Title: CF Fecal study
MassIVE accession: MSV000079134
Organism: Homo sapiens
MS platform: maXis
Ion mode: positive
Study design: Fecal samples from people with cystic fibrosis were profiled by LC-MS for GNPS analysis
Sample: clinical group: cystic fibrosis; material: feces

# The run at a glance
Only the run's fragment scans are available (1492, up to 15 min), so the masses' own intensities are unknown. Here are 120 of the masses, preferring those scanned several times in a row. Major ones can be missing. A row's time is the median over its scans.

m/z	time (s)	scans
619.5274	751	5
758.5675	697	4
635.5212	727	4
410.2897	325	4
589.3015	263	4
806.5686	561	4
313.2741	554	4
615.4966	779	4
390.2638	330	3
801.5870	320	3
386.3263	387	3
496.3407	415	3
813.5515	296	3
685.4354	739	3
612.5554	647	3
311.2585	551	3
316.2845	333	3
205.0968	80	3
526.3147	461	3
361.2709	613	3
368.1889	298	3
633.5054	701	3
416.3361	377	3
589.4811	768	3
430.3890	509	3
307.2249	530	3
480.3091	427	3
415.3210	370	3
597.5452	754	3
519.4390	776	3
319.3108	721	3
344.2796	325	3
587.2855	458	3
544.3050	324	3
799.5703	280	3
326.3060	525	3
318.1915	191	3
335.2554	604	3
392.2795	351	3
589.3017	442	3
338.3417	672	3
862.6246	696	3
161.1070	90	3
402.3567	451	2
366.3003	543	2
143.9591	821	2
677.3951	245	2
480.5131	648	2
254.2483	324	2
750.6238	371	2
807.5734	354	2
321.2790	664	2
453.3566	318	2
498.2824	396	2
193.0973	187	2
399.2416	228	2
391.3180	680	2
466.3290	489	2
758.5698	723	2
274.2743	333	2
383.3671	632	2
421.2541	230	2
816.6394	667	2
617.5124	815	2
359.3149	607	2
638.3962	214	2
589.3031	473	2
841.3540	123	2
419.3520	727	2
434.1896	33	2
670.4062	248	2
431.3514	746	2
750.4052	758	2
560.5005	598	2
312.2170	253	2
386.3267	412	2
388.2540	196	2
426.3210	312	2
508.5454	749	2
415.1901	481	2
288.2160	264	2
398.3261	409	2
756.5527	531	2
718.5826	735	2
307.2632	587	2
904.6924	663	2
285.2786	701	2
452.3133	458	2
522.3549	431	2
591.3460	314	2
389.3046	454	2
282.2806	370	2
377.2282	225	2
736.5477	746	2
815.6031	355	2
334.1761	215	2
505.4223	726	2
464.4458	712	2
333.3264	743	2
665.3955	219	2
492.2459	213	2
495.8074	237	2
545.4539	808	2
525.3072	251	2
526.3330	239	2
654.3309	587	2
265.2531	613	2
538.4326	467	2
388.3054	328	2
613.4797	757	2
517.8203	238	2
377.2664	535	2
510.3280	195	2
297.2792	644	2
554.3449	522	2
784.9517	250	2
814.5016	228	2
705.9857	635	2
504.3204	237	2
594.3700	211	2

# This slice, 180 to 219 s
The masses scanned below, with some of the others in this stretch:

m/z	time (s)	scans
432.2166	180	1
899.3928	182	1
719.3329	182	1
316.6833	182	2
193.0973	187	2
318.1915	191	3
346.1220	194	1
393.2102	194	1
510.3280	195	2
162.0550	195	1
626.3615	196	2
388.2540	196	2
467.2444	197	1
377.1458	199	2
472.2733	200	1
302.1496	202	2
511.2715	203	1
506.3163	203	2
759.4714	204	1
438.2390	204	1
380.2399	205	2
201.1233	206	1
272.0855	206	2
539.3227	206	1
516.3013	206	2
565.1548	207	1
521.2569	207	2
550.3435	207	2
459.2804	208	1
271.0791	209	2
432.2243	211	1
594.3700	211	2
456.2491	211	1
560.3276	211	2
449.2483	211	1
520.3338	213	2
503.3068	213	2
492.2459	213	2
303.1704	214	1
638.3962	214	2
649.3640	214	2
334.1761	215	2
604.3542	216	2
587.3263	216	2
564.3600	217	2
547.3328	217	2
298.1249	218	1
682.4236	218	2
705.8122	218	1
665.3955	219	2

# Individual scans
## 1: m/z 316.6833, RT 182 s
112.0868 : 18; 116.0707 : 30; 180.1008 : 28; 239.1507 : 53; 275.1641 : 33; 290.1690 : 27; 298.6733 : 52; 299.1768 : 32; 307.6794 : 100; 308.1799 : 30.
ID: Neutral losses: H2O to 298.6733. Fragments with one fitting formula: 116.0707 C5H10NO2+. No formula scored well. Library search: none.

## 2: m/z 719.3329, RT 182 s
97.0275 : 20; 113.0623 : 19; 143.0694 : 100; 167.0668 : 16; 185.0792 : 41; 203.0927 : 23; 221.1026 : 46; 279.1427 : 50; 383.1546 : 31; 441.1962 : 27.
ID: No formula scored well. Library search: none.

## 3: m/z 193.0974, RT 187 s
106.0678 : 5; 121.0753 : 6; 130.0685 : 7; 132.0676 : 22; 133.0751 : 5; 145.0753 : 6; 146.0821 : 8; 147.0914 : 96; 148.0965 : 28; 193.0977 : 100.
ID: C10H13N2O2+; most likely C10H12N2O2 as [M+H]+. No structure assigned. (p = 0.97).
Annotated peaks:
- 121.0753: C7H9N2+
- 132.0676: C8H8N2+•
- 133.0751: C8H9N2+
- 145.0753: C9H9N2+
- 147.0914: C9H11N2+
- 193.0977: precursor

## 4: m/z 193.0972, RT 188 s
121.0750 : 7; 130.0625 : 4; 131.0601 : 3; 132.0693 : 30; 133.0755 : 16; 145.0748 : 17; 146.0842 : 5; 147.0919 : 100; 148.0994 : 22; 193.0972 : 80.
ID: C10H13N2O2+; most likely C10H12N2O2 as [M+H]+. No structure assigned. (p = 0.97).
Annotated peaks:
- 121.0750: C7H9N2+
- 133.0755: C8H9N2+
- 145.0748: C9H9N2+
- 147.0919: C9H11N2+
- 148.0994: C9H12N2+•
- 193.0972: precursor

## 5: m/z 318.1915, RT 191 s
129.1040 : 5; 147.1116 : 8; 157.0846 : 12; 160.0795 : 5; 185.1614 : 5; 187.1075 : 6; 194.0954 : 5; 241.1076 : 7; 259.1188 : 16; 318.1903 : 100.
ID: Best ion formula, uncertain: C15H28NO6+. A better scan would help confirm this.

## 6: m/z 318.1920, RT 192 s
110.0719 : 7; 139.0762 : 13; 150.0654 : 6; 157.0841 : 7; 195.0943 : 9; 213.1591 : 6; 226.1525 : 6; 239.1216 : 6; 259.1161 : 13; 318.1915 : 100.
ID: Best ion formula, uncertain: C15H28NO6+. A better scan would help confirm this.

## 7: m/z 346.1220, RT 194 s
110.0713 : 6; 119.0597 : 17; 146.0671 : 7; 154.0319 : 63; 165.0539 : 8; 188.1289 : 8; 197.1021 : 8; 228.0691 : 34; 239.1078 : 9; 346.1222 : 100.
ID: C17H20N3O3S+; most likely C17H19N3O3S as [M+H]+. No structure assigned. (p = 0.74). Likely class: Benzimidazoles.
Annotated peaks:
- 110.0713: C5H8N3+
- 119.0597: C7H7N2+
- 154.0319: C7H8NOS+
- 165.0539: C9H9O3+
- 228.0691: C10H14NO3S+
- 346.1222: precursor
Structure candidates for C17H19N3O3S [M+H]+, most likely first:
- 20% Cc1c(OCC(O)CO)ccnc1CSc1nc2ccccc2[nH]1 (in silico)
- 80% other

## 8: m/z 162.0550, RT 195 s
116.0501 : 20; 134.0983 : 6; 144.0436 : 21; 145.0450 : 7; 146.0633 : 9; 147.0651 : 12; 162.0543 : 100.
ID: C9H8NO2+; most likely C9H7NO2 as [M+H]+. No structure assigned. (p = 0.99).
Annotated peaks:
- 116.0501: C8H6N+
- 144.0436: C9H6NO+
- 162.0543: precursor
Structure candidates for C9H7NO2 [M+H]+, most likely first:
- 30% 2,8-Quinolinediol, O=c1ccc2cccc(O)c2[nH]1
- 5% quinoline-2,6-diol, Oc1ccc2nc(O)ccc2c1
- 65% other

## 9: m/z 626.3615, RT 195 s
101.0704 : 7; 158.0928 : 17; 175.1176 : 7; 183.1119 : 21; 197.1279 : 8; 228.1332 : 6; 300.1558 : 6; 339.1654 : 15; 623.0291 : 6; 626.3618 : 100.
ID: Fragments with one fitting formula: 101.0704 C4H9N2O+. No formula scored well. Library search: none.

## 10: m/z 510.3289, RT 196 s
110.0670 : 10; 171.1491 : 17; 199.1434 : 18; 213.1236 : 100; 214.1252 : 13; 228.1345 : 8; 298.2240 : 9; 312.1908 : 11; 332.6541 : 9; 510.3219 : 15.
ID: [M+H]+ of C25H43N5O6; probably CC(C)C(N)C(=O)NC(C(=O)NC(C(=O)N1CCCC1C(=O)N1CCCC1C(=O)O)C(C)C)C(C)C or a near isomer. (p = 0.73).
Annotated peaks:
- 171.1491: C9H19N2O+
- 199.1434: C10H19N2O2+
- 213.1236: C10H17N2O3+
- 228.1345: C10H18N3O3+
- 298.2240: C14H28N5O2+
- 312.1908: C15H26N3O4+
- 510.3219: precursor

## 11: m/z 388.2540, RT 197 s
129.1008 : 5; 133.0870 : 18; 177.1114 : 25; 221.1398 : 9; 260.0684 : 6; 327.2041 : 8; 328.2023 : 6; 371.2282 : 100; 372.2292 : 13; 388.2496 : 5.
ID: Neutral losses: NH3 to 371.2282. Formula candidates: C20H35N3NaO3+ 0.16. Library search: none.

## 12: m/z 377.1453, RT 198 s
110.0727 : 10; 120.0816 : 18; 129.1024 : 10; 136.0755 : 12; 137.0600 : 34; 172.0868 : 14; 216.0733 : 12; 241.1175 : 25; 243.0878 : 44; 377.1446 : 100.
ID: Tentatively Riboflavin, Cc1cc2nc3c(=O)[nH]c(=O)nc-3n(CC(O)C(O)C(O)CO)c2cc1C (C17H20N4O6, [M+H]+). (p = 0.56).
Annotated peaks:
- 120.0816: C8H10N+
- 129.1024: C6H13N2O+
- 136.0755: C8H10NO+
- 137.0600: C8H9O2+
- 172.0868: C10H10N3+
- 216.0733: C8H12N2O5+•
- 241.1175: C11H17N2O4+
- 377.1446: precursor
Structure candidates for C17H20N4O6 [M+H]+, most likely first:
- 56% Riboflavin, Cc1cc2nc3c(=O)[nH]c(=O)nc-3n(CC(O)C(O)C(O)CO)c2cc1C
- 10% Cc1ccc2c(nc3c(=O)[nH]c(=O)nc-3n2CC(O)C(O)C(O)CO)c1C
- 4% Cc1ccc2nc3c(=O)[nH]c(=O)nc-3n(CC(O)C(O)C(O)CO)c2c1C
- 30% other

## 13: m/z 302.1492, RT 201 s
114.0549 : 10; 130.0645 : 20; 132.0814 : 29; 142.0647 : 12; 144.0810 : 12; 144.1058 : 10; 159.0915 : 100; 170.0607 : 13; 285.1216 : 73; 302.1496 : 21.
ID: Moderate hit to trp-pro, C1CCC(C(=O)O)N1C(=O)C(N)Cc1c[nH]c2ccccc12; C16H19N3O3 as [M+H]+. The formula is firmer than the structure.
Annotated peaks:
- 132.0814: C9H10N+
- 144.0810: C10H10N+
- 159.0915: C10H11N2+
- 170.0607: C11H8NO+
- 285.1216: C16H17N2O3+
- 302.1496: precursor

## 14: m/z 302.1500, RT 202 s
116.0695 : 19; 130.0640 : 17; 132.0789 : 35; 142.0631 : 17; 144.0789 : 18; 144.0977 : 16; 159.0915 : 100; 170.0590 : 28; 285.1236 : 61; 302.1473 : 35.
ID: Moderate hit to trp-pro, NC(Cc1c[nH]c2ccccc12)C(=O)N1CCCC1C(=O)O; C16H19N3O3 as [M+H]+. The formula is firmer than the structure.
Annotated peaks:
- 159.0915: C10H11N2+
- 170.0590: C11H8NO+
- 285.1236: C16H17N2O3+
- 302.1473: precursor

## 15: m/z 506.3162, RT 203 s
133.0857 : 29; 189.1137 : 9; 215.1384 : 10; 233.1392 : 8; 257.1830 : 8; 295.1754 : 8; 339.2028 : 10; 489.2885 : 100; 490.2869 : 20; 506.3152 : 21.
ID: Neutral losses: NH3 to 489.2885. No formula scored well. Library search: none.

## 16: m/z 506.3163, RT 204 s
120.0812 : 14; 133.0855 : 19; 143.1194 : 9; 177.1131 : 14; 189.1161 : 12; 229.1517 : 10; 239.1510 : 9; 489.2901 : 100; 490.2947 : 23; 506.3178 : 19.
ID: Neutral losses: NH3 to 489.2901. Fragments with one fitting formula: 120.0812 C8H10N+. No formula scored well. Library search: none.

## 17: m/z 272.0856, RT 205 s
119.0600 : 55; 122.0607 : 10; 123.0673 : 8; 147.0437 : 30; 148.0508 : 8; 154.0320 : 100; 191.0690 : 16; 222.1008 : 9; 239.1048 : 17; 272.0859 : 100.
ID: Tentatively Cc1c(CSc2nc3ccccc3[nH]2)[nH]ccc1=O (C14H13N3OS, [M+H]+). (p = 0.66).
Annotated peaks:
- 119.0600: C7H7N2+
- 122.0607: C7H8NO+
- 147.0437: C7H5N3O+•
- 148.0508: C7H6N3O+
- 154.0320: C7H8NOS+
- 222.1008: C14H12N3+
- 239.1048: C14H13N3O+•
- 272.0859: precursor
Structure candidates for C14H13N3OS [M+H]+, most likely first:
- 66% Cc1c(CSc2nc3ccccc3[nH]2)[nH]ccc1=O
- 34% other

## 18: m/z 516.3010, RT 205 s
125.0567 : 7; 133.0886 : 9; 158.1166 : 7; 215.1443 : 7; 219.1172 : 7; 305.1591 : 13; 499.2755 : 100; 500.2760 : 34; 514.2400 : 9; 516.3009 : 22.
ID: C22H46NO12+; most likely C22H42O12 as [M+NH4]+. No structure assigned. A better scan would help confirm this. (p = 0.77).
Annotated peaks:
- 158.1166: C8H16NO2+
- 215.1443: C15H19O+
- 219.1172: C17H15+
- 499.2755: C22H43O12+
- 516.3009: precursor
Structure candidates for C22H42O12 [M+NH4]+, most likely first:
- 33% OCCOCCOCCOCCOC1COC2C(OCCOCCOCCOCCO)COC12
- 5% O=C(CCCCC(=O)OCCOCCOCCOCCO)OCCOCCOCCOCCO
- 62% other

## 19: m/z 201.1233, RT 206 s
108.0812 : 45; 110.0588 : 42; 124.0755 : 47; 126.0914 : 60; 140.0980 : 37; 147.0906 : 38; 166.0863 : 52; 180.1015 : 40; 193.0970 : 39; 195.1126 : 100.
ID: Neutral losses: H2O + NH3 to 166.0863, 3 H2O to 147.0906, C2H5NO2 to 126.0914, C3H9NO2 to 110.0588. Fragments with one fitting formula: 108.0812 C7H10N+. No formula scored well. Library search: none.

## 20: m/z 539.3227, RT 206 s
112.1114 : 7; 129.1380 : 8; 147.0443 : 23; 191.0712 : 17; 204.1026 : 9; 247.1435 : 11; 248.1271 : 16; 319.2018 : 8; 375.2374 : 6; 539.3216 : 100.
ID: C30H43N4O5+; most likely C30H42N4O5 as [M+H]+. No structure assigned. A better scan would help confirm this. (p = 0.92).
Annotated peaks:
- 112.1114: C7H14N+
- 129.1380: C7H17N2+
- 147.0443: C9H7O2+
- 191.0712: C11H11O3+
- 204.1026: C12H14NO2+
- 247.1435: C14H19N2O2+
- 248.1271: C14H18NO3+
- 319.2018: C18H27N2O3+
- 375.2374: C20H31N4O3+
- 539.3216: precursor
Structure candidates for C30H42N4O5 [M+H]+, most likely first:
- 12% COc1ccc(C=CC(=O)N2CCCCNCCCNC(c3ccc(O)cc3)CC(=O)NCCC2)cc1OC (in silico)
- 88% other

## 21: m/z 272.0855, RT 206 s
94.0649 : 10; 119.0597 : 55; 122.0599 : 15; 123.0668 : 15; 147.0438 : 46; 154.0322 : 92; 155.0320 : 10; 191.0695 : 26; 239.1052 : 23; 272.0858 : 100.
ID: Fragments with one fitting formula: 119.0597 C7H7N2+, 94.0649 C6H8N+. No formula scored well. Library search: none.

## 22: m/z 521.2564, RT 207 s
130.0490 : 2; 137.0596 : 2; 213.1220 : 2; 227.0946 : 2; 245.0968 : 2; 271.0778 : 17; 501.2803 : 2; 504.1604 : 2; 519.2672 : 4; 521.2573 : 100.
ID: Appears at about the same time as scan 18, and together they fit one molecule, C22H42O12, as [M+NH4]+ there and [M+Na]+ here. The ion is then C22H42NaO12+.
Annotated peaks:
- 137.0596: C8H9O2+
- 245.0968: C18H13O+
- 271.0778: C10H16NaO7+
- 521.2573: precursor

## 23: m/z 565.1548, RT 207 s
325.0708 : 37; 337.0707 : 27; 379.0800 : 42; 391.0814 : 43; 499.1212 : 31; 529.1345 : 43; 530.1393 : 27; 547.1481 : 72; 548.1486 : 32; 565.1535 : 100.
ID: Best ion formula, uncertain: C26H29O14+. The call may need more than this one scan. (p = 0.61).
Annotated peaks:
- 325.0708: C18H13O6+
- 337.0707: C19H13O6+
- 499.1212: C25H23O11+
- 529.1345: C26H25O12+
- 530.1393: C26H26O12+•
- 547.1481: C26H27O13+
- 565.1535: precursor
Structure candidates for C26H28O14 [M+H]+, most likely first:
- 15% Schaftoside, O=c1cc(-c2ccc(O)cc2)oc2c(C3OCC(O)C(O)C3O)c(O)c(C3OC(CO)C(O)C(O)C3O)c(O)c12
- 9% Isoschaftoside, O=c1cc(-c2ccc(O)cc2)oc2c(C3OC(CO)C(O)C(O)C3O)c(O)c(C3OCC(O)C(O)C3O)c(O)c12
- 6% O=c1c(C2OCC(O)C(O)C2O)c(-c2ccc(O)cc2)oc2cc(O)c(C3OC(CO)C(O)C(O)C3O)c(O)c12
- 4% O=c1c(C2OCC(O)C(O)C2O)c(-c2ccc(O)cc2)oc2c(C3OC(CO)C(O)C(O)C3O)c(O)cc(O)c12
- 3% O=c1c(C2OC(CO)C(O)C2O)c(-c2ccc(O)cc2)oc2c(C3OC(CO)C(O)C(O)C3O)c(O)cc(O)c12
- 63% other

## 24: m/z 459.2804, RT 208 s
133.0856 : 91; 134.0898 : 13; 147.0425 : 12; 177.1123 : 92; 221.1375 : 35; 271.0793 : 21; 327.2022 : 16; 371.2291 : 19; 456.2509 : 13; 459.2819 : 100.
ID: Ion formula C20H43O11+; adduct and structure open. (p = 0.97).
Annotated peaks:
- 133.0856: C6H13O3+
- 177.1123: C8H17O4+
- 221.1375: C10H21O5+
- 327.2022: C14H31O8+
- 371.2291: C16H35O9+
- 459.2819: precursor

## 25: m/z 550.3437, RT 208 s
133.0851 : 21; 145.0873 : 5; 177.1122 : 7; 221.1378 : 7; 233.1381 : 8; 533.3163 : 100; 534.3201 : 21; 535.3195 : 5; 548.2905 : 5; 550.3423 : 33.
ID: C23H52NO13+; most likely C23H48O13 as [M+NH4]+. No structure assigned. (p = 0.84). Likely class: Glycerolipids.
Annotated peaks:
- 133.0851: C6H13O3+
- 177.1122: C8H17O4+
- 221.1378: C10H21O5+
- 233.1381: C11H21O5+
- 533.3163: C23H49O13+
- 550.3423: precursor
Structure candidates for C23H48O13 [M+NH4]+, most likely first:
- 9% OCCOCCOCCOCCOCCOCC(O)COCCOCCOCCOCCOCCO (in silico)
- 4% OCCOCCOCCOCCOCCOCCOCC(O)COCCOCCOCCOCCO (in silico)
- 87% other

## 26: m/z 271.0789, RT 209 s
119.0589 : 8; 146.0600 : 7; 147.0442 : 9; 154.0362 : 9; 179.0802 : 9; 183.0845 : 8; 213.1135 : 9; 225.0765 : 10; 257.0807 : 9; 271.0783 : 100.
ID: Best ion formula, uncertain: C10H16NaO7+. A better scan would help confirm this.

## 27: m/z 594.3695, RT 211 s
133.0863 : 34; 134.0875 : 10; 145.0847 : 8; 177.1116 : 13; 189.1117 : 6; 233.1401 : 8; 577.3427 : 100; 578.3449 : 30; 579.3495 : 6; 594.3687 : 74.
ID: C25H56NO14+; most likely C25H52O14 as [M+NH4]+. No structure assigned. (p = 0.91).
Annotated peaks:
- 133.0863: C6H13O3+
- 145.0847: C7H13O3+
- 177.1116: C8H17O4+
- 189.1117: C9H17O4+
- 577.3427: C25H53O14+
- 594.3687: precursor
Structure candidates for C25H52O14 [M+NH4]+, most likely first:
- 6% OCCOCCOCCOCCOCCOCCOCC(O)COCCOCCOCCOCCOCCO (in silico)
- 4% OCCOCCOCCOCCOCCOCCOCCOCC(O)COCCOCCOCCOCCO (in silico)
- 90% other

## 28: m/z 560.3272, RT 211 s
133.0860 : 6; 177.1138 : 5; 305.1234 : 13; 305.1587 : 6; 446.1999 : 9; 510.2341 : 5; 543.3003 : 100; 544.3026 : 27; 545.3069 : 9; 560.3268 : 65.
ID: Best ion formula, uncertain: C24H50NO13+. (p = 0.66).
Annotated peaks:
- 133.0860: C6H13O3+
- 305.1234: C13H21O8+
- 305.1587: C14H25O7+
- 543.3003: C24H47O13+
Structure candidates for C24H46O13 [M+NH4]+, most likely first:
- 9% OCCOCCOCCOCCOCCOC1COC2C(OCCOCCOCCOCCO)COC12 (in silico)
- 4% OCCOCCOCCOCCOCCOC=COC=COCCOCCOCCOCCOCCO (in silico)
- 3% O=C(O)CCCCC(=O)OCCOCCOCCOCCOCCOCCOCCOCCOCCO
- 84% other

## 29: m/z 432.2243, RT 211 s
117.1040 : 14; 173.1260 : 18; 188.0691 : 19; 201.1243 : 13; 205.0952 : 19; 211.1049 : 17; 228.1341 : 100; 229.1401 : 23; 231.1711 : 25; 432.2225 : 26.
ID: Best ion formula, uncertain: C21H30N5O5+. (p = 0.70).
Annotated peaks:
- 201.1243: C9H17N2O3+
- 211.1049: C5H15N4O5+
- 228.1341: C10H18N3O3+
- 231.1711: C11H23N2O3+
- 432.2225: precursor

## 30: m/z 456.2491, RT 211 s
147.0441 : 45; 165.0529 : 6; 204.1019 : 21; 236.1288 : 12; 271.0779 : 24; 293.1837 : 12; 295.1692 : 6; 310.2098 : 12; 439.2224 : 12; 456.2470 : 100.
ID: C25H34N3O5+; most likely C25H33N3O5 as [M+H]+. No structure assigned. (p = 0.85).
Annotated peaks:
- 147.0441: C9H7O2+
- 165.0529: C7H7N3O2+•
- 204.1019: C12H14NO2+
- 236.1288: C13H18NO3+
- 293.1837: C16H25N2O3+
- 295.1692: C20H23O2+
- 310.2098: C16H28N3O3+
- 439.2224: C25H31N2O5+
- 456.2470: precursor
Structure candidates for C25H33N3O5 [M+H]+, most likely first:
- 19% O=C(C=Cc1ccc(O)cc1)NCCCNCCCCNC(=O)CCc1ccc(O)c(O)c1 (in silico)
- 81% other

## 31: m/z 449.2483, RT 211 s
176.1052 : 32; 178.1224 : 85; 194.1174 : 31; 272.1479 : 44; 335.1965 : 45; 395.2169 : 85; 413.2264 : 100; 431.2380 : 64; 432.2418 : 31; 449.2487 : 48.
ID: C20H37N2O9+; most likely C20H36N2O9 as [M+H]+. No structure assigned. (p = 0.84).
Annotated peaks:
- 178.1224: C11H16NO+
- 194.1174: C11H16NO2+
- 272.1479: C13H22NO5+
- 335.1965: C18H27N2O4+
- 395.2169: C20H31N2O6+
- 413.2264: C20H33N2O7+
- 431.2380: C20H35N2O8+
- 449.2487: precursor

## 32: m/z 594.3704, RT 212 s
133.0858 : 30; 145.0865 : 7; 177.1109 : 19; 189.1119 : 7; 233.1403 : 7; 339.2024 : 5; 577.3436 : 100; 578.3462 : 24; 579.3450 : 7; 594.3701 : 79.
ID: C25H56NO14+; most likely C25H52O14 as [M+NH4]+. No structure assigned. (p = 0.91). Likely class: Glycerolipids.
Annotated peaks:
- 133.0858: C6H13O3+
- 145.0865: C7H13O3+
- 177.1109: C8H17O4+
- 189.1119: C9H17O4+
- 577.3436: C25H53O14+
- 594.3701: precursor
Structure candidates for C25H52O14 [M+NH4]+, most likely first:
- 6% OCCOCCOCCOCCOCCOCCOCC(O)COCCOCCOCCOCCOCCO (in silico)
- 4% OCCOCCOCCOCCOCCOCCOCCOCC(O)COCCOCCOCCOCCO (in silico)
- 90% other

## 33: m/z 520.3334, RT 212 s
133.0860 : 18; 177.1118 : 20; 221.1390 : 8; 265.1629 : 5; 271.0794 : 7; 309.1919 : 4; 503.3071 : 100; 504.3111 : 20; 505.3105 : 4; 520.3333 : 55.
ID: Likely undecaethylene glycol, OCCOCCOCCOCCOCCOCCOCCOCCOCCOCCOCCO (C22H46O12, [M+NH4]+). (p = 0.84).
Annotated peaks:
- 133.0860: C6H13O3+
- 177.1118: C8H17O4+
- 221.1390: C10H21O5+
- 265.1629: C12H25O6+
- 271.0794: C12H15O7+
- 503.3071: C22H47O12+
- 520.3333: precursor
Structure candidates for C22H46O12 [M+NH4]+, most likely first:
- 84% undecaethylene glycol, OCCOCCOCCOCCOCCOCCOCCOCCOCCOCCOCCO
- 16% other

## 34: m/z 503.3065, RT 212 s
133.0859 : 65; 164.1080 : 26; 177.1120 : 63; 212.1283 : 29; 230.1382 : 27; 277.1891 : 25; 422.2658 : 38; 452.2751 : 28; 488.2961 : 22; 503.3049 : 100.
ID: Elutes with scan 33, and the two masses fit one molecule, C22H46O12, as [M+NH4]+ there and [M+H]+ here. So this ion is probably C22H47O12+.

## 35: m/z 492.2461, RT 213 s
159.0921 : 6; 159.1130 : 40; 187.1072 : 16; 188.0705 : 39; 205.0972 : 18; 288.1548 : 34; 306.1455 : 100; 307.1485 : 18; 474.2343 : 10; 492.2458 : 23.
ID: C23H34N5O7+; most likely C23H33N5O7 as [M+H]+. No structure assigned. (p = 0.99).
Annotated peaks:
- 159.0921: C10H11N2+
- 159.1130: C7H15N2O2+
- 187.1072: C8H15N2O3+
- 188.0705: C11H10NO2+
- 205.0972: C11H13N2O2+
- 288.1548: C12H22N3O5+
- 306.1455: C15H20N3O4+
- 474.2343: C23H32N5O6+
- 492.2458: precursor
Structure candidates for C23H33N5O7 [M+H]+, most likely first:
- 18% CC(C)C(NC(=O)C(N)CO)C(=O)NC(C(=O)NC(Cc1c[nH]c2ccccc12)C(=O)O)C(C)O (in silico)
- 82% other

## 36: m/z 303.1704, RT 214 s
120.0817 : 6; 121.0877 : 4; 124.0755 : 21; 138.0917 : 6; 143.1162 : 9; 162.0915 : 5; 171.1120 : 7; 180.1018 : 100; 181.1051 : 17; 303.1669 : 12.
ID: Best ion formula, uncertain: C17H23N2O3+. (p = 0.53).
Annotated peaks:
- 120.0817: C8H10N+
- 124.0755: C7H10NO+
- 138.0917: C8H12NO+
- 162.0915: C10H12NO+
- 171.1120: C8H15N2O2+
- 180.1018: C10H14NO2+
- 303.1669: precursor

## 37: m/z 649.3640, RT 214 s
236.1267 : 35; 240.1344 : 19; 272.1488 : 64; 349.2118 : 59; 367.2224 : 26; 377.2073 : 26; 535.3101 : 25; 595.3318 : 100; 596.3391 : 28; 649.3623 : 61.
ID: Neutral losses: 3 H2O to 595.3318. No formula scored well. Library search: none.

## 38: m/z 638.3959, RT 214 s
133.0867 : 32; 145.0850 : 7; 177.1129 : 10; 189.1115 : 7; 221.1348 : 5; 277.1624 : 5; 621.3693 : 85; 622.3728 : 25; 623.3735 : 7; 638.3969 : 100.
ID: C27H60NO15+; most likely C27H56O15 as [M+NH4]+. No structure assigned. (p = 0.75).
Annotated peaks:
- 133.0867: C6H13O3+
- 145.0850: C7H13O3+
- 177.1129: C8H17O4+
- 189.1115: C9H17O4+
- 277.1624: C13H25O6+
- 621.3693: C27H57O15+
- 638.3969: precursor

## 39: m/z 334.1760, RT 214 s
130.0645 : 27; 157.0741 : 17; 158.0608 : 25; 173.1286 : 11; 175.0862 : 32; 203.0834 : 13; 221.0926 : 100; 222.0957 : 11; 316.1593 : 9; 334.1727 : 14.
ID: Best ion formula, uncertain: C17H24N3O4+. (p = 0.60).
Annotated peaks:
- 130.0645: C9H8N+
- 158.0608: C10H8NO+
- 173.1286: C8H17N2O2+
- 175.0862: C10H11N2O+
- 221.0926: C11H13N2O3+
- 334.1727: precursor

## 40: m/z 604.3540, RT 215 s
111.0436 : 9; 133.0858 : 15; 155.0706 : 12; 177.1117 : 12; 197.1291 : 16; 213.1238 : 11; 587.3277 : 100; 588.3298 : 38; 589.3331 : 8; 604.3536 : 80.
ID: Best ion formula, uncertain: C26H54NO14+. (p = 0.54).
Annotated peaks:
- 111.0436: C6H7O2+
- 133.0858: C6H13O3+
- 155.0706: C8H11O3+
- 177.1117: C8H17O4+
- 587.3277: C26H51O14+
- 604.3536: precursor
Structure candidates for C26H50O14 [M+NH4]+, most likely first:
- 8% OCCOCCOCCOCCOCCOC1COC2C(OCCOCCOCCOCCOCCO)COC12 (in silico)
- 3% O=C(CCCCC(=O)OCCOCCOCCOCCOCCO)OCCOCCOCCOCCOCCO (in silico)
- 89% other

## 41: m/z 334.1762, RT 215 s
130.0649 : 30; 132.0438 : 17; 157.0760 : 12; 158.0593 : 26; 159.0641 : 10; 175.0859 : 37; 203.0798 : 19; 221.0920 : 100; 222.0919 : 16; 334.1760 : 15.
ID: C17H24N3O4+; most likely C17H23N3O4 as [M+H]+. No structure assigned. (p = 0.76). Likely class: Carboxylic acids and derivatives.
Annotated peaks:
- 130.0649: C9H8N+
- 132.0438: C8H6NO+
- 157.0760: C10H9N2+
- 158.0593: C10H8NO+
- 175.0859: C10H11N2O+
- 203.0798: C11H11N2O2+
- 221.0920: C11H13N2O3+
- 222.0919: C15H12NO+
- 334.1760: precursor
Structure candidates for C17H23N3O4 [M+H]+, most likely first:
- 11% CC(C)CC(NC(=O)C(N)CC1C(=O)Nc2ccccc21)C(=O)O
- 4% CC(C)CC(N)C(=O)NC(CC1C(=O)Nc2ccccc21)C(=O)O (in silico)
- 85% other

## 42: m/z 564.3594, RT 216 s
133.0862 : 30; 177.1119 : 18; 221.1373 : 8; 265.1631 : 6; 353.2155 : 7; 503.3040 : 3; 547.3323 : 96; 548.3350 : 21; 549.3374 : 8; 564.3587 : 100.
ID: Likely dodecaethylene glycol, OCCOCCOCCOCCOCCOCCOCCOCCOCCOCCOCCOCCO (C24H50O13, [M+NH4]+). (p = 0.80). Likely class: Organooxygen compounds.
Annotated peaks:
- 133.0862: C6H13O3+
- 177.1119: C8H17O4+
- 221.1373: C10H21O5+
- 265.1631: C12H25O6+
- 547.3323: C24H51O13+
- 564.3587: precursor
Structure candidates for C24H50O13 [M+NH4]+, most likely first:
- 80% dodecaethylene glycol, OCCOCCOCCOCCOCCOCCOCCOCCOCCOCCOCCOCCO
- 20% other

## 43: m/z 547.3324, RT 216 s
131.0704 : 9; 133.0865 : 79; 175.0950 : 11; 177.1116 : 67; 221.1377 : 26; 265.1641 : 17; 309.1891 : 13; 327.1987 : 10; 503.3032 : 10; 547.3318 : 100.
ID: Comes out with scan 42, and together they fit one molecule, C24H50O13, as [M+NH4]+ there and [M+H]+ here. So this ion is probably C24H51O13+.
Annotated peaks:
- 131.0704: C6H11O3+
- 133.0865: C6H13O3+
- 175.0950: C8H15O4+
- 177.1116: C8H17O4+
- 221.1377: C10H21O5+
- 265.1641: C12H25O6+
- 309.1891: C14H29O7+
- 327.1987: C14H31O8+
- 503.3032: C22H47O12+
- 547.3318: precursor

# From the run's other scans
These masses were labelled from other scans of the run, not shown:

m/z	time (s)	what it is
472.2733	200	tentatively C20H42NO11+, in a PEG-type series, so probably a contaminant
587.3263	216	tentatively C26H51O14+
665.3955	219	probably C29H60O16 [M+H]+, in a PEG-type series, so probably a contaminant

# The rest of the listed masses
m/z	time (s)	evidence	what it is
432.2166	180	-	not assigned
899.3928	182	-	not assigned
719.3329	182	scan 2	not assigned
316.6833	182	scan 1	not assigned
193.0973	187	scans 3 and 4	probably C10H12N2O2 [M+H]+
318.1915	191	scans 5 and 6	tentatively C15H28NO6+
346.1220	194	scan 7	probably C17H19N3O3S [M+H]+
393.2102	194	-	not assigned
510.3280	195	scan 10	likely CC(C)C(N)C(=O)NC(C(=O)NC(C(=O)N1CCCC1C(=O)N1CCCC1C(=O)O)C(C)C)C(C)C or an isomer, C25H43N5O6 [M+H]+
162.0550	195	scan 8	probably C9H7NO2 [M+H]+
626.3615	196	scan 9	not assigned
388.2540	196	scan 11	not assigned
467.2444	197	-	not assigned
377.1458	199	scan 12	tentatively Riboflavin, C17H20N4O6 [M+H]+
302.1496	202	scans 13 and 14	tentatively trp-pro or an isomer, C16H19N3O3 [M+H]+
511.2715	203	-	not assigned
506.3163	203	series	probably an ethoxylated polymer, in a series 44.026 Da apart in neutral mass
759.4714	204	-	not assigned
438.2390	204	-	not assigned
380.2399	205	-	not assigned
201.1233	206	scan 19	not assigned
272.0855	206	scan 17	tentatively Cc1c(CSc2nc3ccccc3[nH]2)[nH]ccc1=O, C14H13N3OS [M+H]+
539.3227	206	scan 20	probably C30H42N4O5 [M+H]+
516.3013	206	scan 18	probably C22H42O12 [M+NH4]+, in a PEG-type series, so probably a contaminant
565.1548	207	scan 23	tentatively C26H29O14+
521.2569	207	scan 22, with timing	probably [M+Na]+ of the molecule that gives 516.3013 (C22H42O12), in a PEG-type series, so probably a contaminant
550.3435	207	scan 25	probably C23H48O13 [M+NH4]+, in a PEG-type series, so probably a contaminant
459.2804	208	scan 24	C20H43O11+
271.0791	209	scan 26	tentatively C10H16NaO7+
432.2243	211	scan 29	tentatively C21H30N5O5+
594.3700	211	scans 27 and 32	probably C25H52O14 [M+NH4]+, in a PEG-type series, so probably a contaminant
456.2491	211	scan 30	probably C25H33N3O5 [M+H]+
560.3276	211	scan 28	tentatively C24H50NO13+, in a PEG-type series, so probably a contaminant
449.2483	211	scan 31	probably C20H36N2O9 [M+H]+
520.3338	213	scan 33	likely undecaethylene glycol, C22H46O12 [M+NH4]+, usually a lab contaminant
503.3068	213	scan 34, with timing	probably [M+H]+ of the molecule that gives 520.3338 (likely undecaethylene glycol), usually a lab contaminant
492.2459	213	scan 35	probably C23H33N5O7 [M+H]+
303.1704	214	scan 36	tentatively C17H23N2O3+
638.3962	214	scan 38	probably C27H56O15 [M+NH4]+, in a PEG-type series, so probably a contaminant
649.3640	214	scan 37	not assigned
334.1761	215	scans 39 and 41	probably C17H23N3O4 [M+H]+
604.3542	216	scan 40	tentatively C26H54NO14+, in a PEG-type series, so probably a contaminant
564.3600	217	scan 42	likely dodecaethylene glycol, C24H50O13 [M+NH4]+, usually a lab contaminant
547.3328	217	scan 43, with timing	probably [M+H]+ of the molecule that gives 564.3600 (likely dodecaethylene glycol), usually a lab contaminant
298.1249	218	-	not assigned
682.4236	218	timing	probably [M+NH4]+ of the molecule that gives 665.3955 (C29H60O16), in a PEG-type series, so probably a contaminant
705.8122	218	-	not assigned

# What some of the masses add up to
- At 206 s, 2 masses probably come from one molecule, C22H42O12, in a PEG-type series, so probably a contaminant: 516.3013 [M+NH4]+ and 521.2569 [M+Na]+.
- At 213 s, 2 masses probably come from one molecule, likely undecaethylene glycol (C22H46O12), usually a lab contaminant: 520.3338 [M+NH4]+ and 503.3068 [M+H]+.
- At 217 s, 2 masses probably come from one molecule, likely dodecaethylene glycol (C24H50O13), usually a lab contaminant: 564.3600 [M+NH4]+ and 547.3328 [M+H]+.
- At 219 s, 2 masses probably come from one molecule, C29H60O16, in a PEG-type series, so probably a contaminant: 665.3955 [M+H]+ and 682.4236 [M+NH4]+.